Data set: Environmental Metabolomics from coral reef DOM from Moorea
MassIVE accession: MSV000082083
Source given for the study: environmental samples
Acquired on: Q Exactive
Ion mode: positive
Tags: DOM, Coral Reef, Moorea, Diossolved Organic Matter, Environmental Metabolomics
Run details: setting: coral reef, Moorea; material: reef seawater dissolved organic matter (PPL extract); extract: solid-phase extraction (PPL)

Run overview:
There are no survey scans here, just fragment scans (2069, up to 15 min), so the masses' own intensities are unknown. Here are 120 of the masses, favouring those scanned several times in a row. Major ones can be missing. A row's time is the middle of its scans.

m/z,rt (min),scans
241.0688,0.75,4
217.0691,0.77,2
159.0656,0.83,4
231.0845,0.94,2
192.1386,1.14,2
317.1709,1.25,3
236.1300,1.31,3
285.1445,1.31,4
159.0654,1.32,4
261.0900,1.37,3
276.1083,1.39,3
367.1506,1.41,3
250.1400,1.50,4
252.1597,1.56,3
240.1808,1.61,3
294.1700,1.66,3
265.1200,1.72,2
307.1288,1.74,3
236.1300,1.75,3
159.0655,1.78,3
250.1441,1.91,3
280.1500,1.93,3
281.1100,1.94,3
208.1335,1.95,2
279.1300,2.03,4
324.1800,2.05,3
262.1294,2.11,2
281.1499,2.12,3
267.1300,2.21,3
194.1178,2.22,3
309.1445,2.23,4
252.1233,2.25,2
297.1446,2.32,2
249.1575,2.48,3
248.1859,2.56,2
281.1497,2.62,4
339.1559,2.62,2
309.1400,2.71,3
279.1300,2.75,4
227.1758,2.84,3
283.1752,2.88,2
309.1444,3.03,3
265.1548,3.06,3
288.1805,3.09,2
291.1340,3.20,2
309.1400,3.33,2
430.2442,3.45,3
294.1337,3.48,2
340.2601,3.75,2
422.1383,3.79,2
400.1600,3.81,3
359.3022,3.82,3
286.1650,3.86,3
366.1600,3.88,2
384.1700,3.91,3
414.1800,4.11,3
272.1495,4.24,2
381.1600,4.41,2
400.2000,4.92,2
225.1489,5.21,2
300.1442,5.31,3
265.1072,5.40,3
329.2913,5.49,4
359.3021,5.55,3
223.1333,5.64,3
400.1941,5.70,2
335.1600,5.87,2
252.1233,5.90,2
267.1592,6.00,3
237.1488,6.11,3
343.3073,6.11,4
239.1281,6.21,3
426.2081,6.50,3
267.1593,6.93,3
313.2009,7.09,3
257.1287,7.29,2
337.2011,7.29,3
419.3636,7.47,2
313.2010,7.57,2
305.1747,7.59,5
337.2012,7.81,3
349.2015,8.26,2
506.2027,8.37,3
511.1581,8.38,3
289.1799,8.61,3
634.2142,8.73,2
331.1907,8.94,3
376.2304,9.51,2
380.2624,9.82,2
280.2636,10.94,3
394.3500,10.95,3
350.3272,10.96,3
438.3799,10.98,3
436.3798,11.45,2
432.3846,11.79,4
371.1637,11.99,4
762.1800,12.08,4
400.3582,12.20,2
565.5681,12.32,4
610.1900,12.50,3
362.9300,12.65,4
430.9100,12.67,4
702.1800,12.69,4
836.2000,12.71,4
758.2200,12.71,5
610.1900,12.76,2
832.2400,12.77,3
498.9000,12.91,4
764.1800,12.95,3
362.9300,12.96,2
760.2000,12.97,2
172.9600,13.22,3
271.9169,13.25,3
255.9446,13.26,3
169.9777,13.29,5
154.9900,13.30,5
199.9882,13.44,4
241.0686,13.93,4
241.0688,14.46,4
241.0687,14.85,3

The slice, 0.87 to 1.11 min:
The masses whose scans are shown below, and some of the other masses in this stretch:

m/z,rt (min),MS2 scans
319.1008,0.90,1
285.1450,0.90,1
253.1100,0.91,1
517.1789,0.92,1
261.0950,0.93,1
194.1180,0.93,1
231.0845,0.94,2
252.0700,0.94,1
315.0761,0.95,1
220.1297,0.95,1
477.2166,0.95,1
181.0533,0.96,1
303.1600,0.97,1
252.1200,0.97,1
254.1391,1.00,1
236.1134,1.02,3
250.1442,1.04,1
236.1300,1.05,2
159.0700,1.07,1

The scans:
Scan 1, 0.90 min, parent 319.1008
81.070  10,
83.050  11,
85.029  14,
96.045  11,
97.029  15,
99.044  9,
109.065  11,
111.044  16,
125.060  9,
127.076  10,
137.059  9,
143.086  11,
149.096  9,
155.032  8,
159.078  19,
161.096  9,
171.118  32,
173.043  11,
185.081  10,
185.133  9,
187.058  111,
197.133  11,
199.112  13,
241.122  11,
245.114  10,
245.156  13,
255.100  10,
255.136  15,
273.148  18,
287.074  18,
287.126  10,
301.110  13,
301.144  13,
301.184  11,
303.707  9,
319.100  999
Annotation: Ion formula probably C11H20NaO9+. This scan alone may not settle the call.
Assigned peaks: 319.100 C11H20NaO9+ (precursor) | 287.074 C10H16NaO8+ | 187.058 C6H12NaO5+ | 185.081 C9H13O4+ | 173.043 C5H10NaO5+ | 155.032 C5H8NaO4+ | 149.096 C10H13O+ | 143.086 C11H11+ | 137.059 C8H9O2+ | 127.076 C7H11O2+ | 125.060 C7H9O2+ | 111.044 C6H7O2+ | 109.065 C7H9O+ | 99.044 C5H7O2+ | 97.029 C5H5O2+ | 85.029 C4H5O2+ | 83.050 C5H7O+ | 81.070 C6H9+

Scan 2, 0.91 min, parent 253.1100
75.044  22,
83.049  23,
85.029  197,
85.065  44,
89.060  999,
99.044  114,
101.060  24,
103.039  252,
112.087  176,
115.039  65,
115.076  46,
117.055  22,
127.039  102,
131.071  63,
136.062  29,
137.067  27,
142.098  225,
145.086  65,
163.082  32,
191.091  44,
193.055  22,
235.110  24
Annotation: Candidate ion formulas, none certain: C10H21O5S+, score 0.09. Fragments with one fitting formula: 145.086 C7H13O3+, 131.071 C6H11O3+, 112.087 C5H10N3+, 103.039 C4H7O3+, 89.060 C4H9O2+. Commonly read as 89.060 (polyethylene glycol unit), though other structures fit.

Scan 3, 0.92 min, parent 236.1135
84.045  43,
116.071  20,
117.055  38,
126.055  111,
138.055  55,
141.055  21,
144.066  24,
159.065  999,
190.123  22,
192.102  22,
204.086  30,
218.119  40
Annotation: [M+NH4]+ of C9H14O6, probably triacetin, CC(=O)OCC(COC(C)=O)OC(C)=O.
Structure candidates for C9H14O6 [M+NH4]+, most likely first: triacetin, CC(=O)OCC(COC(C)=O)OC(C)=O, p=0.79 | 1,1-diacetyloxypropan-2-yl acetate, CC(=O)OC(C)C(OC(C)=O)OC(C)=O, p=0.04 | none of these, p=0.17
Assigned peaks: 159.065 C7H11O4+

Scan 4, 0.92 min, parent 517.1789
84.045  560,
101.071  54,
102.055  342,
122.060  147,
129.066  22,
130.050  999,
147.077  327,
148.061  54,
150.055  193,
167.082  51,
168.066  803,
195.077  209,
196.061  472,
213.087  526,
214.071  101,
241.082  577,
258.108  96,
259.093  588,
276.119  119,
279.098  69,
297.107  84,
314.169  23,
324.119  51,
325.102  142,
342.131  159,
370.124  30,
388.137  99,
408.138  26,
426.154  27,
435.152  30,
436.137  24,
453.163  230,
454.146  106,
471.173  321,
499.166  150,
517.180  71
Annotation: Ion formula probably C20H29N4O12+. Class: Carboxylic acids and derivatives.
Assigned peaks: 517.180 C20H29N4O12+ (precursor) | 471.173 C19H27N4O10+ | 454.146 C19H24N3O10+ | 453.163 C19H25N4O9+ | 388.137 C15H22N3O9+ | 342.131 C14H20N3O7+ | 324.119 C14H18N3O6+ | 279.098 C13H15N2O5+ | 276.119 C10H18N3O6+ | 259.093 C10H15N2O6+ | 258.108 C10H16N3O5+ | 241.082 C10H13N2O5+ | 214.071 C9H12NO5+ | 213.087 C9H13N2O4+ | 196.061 C9H10NO4+ | 195.077 C9H11N2O3+ | 168.066 C8H10NO3+ | 167.082 C8H11N2O2+ | 150.055 C8H8NO2+ | 148.061 C5H10NO4+ | 147.077 C5H11N2O3+ | 130.050 C5H8NO3+ | 122.060 C7H8NO+ | 102.055 C4H8NO2+ | 101.071 C4H9N2O+ | 84.045 C4H6NO+

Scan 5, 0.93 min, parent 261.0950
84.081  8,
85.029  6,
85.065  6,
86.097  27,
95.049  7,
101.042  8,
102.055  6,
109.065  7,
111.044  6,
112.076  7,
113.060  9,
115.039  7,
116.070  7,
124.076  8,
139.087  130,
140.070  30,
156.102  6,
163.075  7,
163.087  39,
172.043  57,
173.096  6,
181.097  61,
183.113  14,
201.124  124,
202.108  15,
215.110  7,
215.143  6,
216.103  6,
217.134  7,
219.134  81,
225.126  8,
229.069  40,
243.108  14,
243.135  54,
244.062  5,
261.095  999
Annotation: Losses from the precursor: CH4O to 229.069. Fragments with one fitting formula: 140.070 C7H10NO2+, 139.087 C7H11N2O+, 124.076 C7H10NO+, 116.070 C5H10NO2+, 112.076 C6H10NO+, 109.065 C7H9O+, 95.049 C6H7O+, 86.097 C5H12N+, 84.081 C5H10N+. Commonly read as 86.097 (leucine or isoleucine immonium), though other structures fit.

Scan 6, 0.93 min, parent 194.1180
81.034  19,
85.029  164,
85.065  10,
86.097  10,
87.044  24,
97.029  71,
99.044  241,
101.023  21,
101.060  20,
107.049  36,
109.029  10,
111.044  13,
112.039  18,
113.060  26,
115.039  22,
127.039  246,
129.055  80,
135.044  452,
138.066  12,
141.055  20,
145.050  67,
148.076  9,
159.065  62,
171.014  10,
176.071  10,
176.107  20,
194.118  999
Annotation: Losses from the precursor: C3H9N to 135.044. Fragments with one fitting formula: 113.060 C6H9O2+, 107.049 C7H7O+, 99.044 C5H7O2+, 97.029 C5H5O2+, 87.044 C4H7O2+, 85.029 C4H5O2+.

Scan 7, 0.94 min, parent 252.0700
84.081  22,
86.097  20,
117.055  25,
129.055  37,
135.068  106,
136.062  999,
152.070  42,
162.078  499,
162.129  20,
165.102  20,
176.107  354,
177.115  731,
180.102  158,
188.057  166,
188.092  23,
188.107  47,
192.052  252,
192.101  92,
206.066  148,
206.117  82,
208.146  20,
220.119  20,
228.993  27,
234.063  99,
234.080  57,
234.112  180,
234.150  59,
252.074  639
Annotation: Fragments with one fitting formula: 136.062 C5H6N5+. Commonly read as 136.062 (protonated adenine), though other structures fit.

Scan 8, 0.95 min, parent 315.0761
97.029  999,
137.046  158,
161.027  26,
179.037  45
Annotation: Ion formula C11H15N4O5S+; adduct and structure open. Class: 5'-deoxyribonucleosides.
Assigned peaks: 179.037 C6H11O4S+ | 137.046 C5H5N4O+ | 97.029 C5H5O2+

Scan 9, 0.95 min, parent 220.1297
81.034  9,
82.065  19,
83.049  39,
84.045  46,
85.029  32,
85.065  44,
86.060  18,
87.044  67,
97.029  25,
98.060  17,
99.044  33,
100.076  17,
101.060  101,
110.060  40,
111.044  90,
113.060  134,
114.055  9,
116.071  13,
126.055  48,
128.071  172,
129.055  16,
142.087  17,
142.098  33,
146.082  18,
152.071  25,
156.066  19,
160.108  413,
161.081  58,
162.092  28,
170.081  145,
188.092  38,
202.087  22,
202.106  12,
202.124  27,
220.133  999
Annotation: Candidate ion formulas, none certain: C8H18N3O4+, score 0.65. Under C8H18N3O4+: assigned product ions: 161.081 C7H13O4+, 160.108 C6H14N3O2+, 156.066 C7H10NO3+, 146.082 C6H12NO3+, 142.098 C6H12N3O+, 142.087 C7H12NO2+, 128.071 C6H10NO2+, 126.055 C6H8NO2+, 113.060 C6H9O2+, 111.044 C6H7O2+, 110.060 C6H8NO+, 101.060 C5H9O2+, 100.076 C5H10NO+, 99.044 C5H7O2+, 98.060 C5H8NO+, 97.029 C5H5O2+, 87.044 C4H7O2+, 86.060 C4H8NO+, 85.065 C5H9O+, 85.029 C4H5O2+, 84.045 C4H6NO+, 83.049 C5H7O+, 82.065 C5H8N+. Losses from the precursor: C2H4O2 to 160.108.

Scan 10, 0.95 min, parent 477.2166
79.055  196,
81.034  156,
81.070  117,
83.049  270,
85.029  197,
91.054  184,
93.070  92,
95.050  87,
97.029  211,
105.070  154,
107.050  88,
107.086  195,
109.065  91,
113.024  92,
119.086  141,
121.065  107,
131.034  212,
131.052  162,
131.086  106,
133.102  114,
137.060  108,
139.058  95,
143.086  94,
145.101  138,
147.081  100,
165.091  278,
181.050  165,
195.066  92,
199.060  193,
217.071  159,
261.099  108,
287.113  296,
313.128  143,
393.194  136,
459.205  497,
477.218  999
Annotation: Candidate ion formulas, none certain: C22H37O9S+, score 0.21. Fragments with one fitting formula: 165.091 C10H13O2+, 145.101 C11H13+, 143.086 C11H11+, 137.060 C8H9O2+, 131.086 C10H11+, 131.034 C5H7O4+, 121.065 C8H9O+, 119.086 C9H11+, 113.024 C5H5O3+, 109.065 C7H9O+, 107.086 C8H11+, 107.050 C7H7O+, 105.070 C8H9+, 97.029 C5H5O2+, 95.050 C6H7O+, 93.070 C7H9+, 91.054 C7H7+, 85.029 C4H5O2+, 83.049 C5H7O+, 81.070 C6H9+, 81.034 C5H5O+, 79.055 C6H7+. Commonly read as 91.054 (benzyl or tropylium), though other structures fit.

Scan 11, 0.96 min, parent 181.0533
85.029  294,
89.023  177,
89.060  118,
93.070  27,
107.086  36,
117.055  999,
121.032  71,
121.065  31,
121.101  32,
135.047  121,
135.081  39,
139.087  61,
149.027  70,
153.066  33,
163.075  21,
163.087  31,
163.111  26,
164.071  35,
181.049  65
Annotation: Ion C6H13O4S+, likely [M+H]+ of C6H12O4S; structure open.
Assigned peaks: 149.027 C5H9O3S+ | 135.047 C5H11O2S+ | 121.032 C4H9O2S+ | 117.055 C5H9O3+ | 89.060 C4H9O2+ | 89.023 C3H5O3+ | 85.029 C4H5O2+

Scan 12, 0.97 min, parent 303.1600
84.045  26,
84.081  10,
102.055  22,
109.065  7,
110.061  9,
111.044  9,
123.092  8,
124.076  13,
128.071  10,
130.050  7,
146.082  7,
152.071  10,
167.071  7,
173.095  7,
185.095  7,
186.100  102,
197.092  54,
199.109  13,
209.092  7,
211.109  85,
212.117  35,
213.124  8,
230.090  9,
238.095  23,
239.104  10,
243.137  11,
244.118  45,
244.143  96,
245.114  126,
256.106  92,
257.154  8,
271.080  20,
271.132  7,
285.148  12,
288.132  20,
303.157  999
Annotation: Fragments with one fitting formula: 152.071 C8H10NO2+, 128.071 C6H10NO2+, 124.076 C7H10NO+, 123.092 C7H11N2+, 111.044 C6H7O2+, 110.061 C6H8NO+, 109.065 C7H9O+, 102.055 C4H8NO2+, 84.081 C5H10N+, 84.045 C4H6NO+. Commonly read as 84.045 (glutamate or glutamine fragment), though other structures fit.

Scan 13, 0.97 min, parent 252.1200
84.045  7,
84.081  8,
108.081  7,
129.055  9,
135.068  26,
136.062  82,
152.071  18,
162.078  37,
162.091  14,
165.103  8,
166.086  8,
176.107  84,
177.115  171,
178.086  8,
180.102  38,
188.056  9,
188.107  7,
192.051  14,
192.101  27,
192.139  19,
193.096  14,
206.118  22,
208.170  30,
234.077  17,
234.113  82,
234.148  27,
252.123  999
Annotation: Fragments with one fitting formula: 162.078 C7H8N5+, 136.062 C5H6N5+, 129.055 C6H9O3+. Commonly read as 136.062 (protonated adenine), though other structures fit.

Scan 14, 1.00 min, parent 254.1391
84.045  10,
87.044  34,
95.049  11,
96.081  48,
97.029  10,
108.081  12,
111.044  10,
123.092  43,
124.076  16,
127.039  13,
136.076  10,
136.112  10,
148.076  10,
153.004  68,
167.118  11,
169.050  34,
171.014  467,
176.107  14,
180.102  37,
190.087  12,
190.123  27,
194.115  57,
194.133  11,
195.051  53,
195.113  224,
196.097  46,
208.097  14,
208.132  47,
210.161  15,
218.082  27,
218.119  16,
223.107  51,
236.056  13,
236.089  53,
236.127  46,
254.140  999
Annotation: Ion formula probably C13H20NO4+.

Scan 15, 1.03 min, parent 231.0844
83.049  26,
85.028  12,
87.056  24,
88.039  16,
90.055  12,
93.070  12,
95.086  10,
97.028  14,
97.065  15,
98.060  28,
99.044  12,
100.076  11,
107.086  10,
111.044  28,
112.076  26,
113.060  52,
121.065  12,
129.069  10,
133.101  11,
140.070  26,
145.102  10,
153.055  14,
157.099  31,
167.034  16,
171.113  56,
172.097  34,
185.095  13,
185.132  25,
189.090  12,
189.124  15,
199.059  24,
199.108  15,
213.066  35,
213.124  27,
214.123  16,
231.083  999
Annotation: Ion formula C8H16NaO6+; adduct and structure open. This scan alone may not settle the call.

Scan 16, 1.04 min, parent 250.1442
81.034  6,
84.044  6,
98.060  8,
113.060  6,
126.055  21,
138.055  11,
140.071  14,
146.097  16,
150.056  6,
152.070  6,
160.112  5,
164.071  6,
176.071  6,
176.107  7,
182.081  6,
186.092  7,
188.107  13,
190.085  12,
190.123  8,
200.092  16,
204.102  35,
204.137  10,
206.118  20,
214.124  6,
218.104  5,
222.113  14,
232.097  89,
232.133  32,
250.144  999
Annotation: Ion formula C14H20NO3+; adduct and structure open.
Assigned peaks: 250.144 C14H20NO3+ (precursor) | 232.133 C14H18NO2+ | 222.113 C12H16NO3+ | 206.118 C12H16NO2+ | 204.102 C12H14NO2+ | 190.123 C12H16NO+ | 188.107 C12H14NO+ | 186.092 C12H12NO+ | 182.081 C9H12NO3+ | 176.107 C11H14NO+ | 176.071 C10H10NO2+ | 164.071 C9H10NO2+ | 160.112 C11H14N+ | 152.070 C8H10NO2+ | 150.056 C8H8NO2+ | 146.097 C10H12N+ | 140.071 C7H10NO2+ | 138.055 C7H8NO2+ | 126.055 C6H8NO2+ | 113.060 C6H9O2+ | 98.060 C5H8NO+ | 84.044 C4H6NO+ | 81.034 C5H5O+

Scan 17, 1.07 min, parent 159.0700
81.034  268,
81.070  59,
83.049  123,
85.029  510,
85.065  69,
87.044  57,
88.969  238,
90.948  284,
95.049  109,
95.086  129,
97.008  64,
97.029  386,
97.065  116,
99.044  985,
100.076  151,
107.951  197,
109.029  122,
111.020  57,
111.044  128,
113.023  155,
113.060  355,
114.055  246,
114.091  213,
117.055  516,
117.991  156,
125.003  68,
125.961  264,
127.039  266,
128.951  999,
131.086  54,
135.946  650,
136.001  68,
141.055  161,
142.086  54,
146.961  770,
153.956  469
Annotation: Reads as inorganic or metal-containing ion. This scan alone may not settle the call.

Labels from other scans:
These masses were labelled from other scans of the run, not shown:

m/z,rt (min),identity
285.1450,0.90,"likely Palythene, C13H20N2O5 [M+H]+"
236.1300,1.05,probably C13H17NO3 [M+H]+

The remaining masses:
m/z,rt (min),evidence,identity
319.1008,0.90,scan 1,tentatively C11H20NaO9+
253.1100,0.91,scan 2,unassigned
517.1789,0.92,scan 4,tentatively C20H29N4O12+
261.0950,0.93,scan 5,unassigned
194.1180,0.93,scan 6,unassigned
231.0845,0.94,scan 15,probably C8H16NaO6+
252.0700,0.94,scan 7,unassigned
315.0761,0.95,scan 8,C11H15N4O5S+
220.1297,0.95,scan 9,unassigned
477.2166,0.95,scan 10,unassigned
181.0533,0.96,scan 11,probably C6H12O4S [M+H]+
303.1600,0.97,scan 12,unassigned
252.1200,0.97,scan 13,unassigned
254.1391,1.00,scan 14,tentatively C13H20NO4+
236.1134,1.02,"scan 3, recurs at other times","likely triacetin, C9H14O6 [M+NH4]+ (perhaps background, or a peak's tail)"
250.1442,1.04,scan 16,C14H20NO3+
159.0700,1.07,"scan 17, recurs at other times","probably an inorganic or metal-containing ion (perhaps background, or a peak's tail)"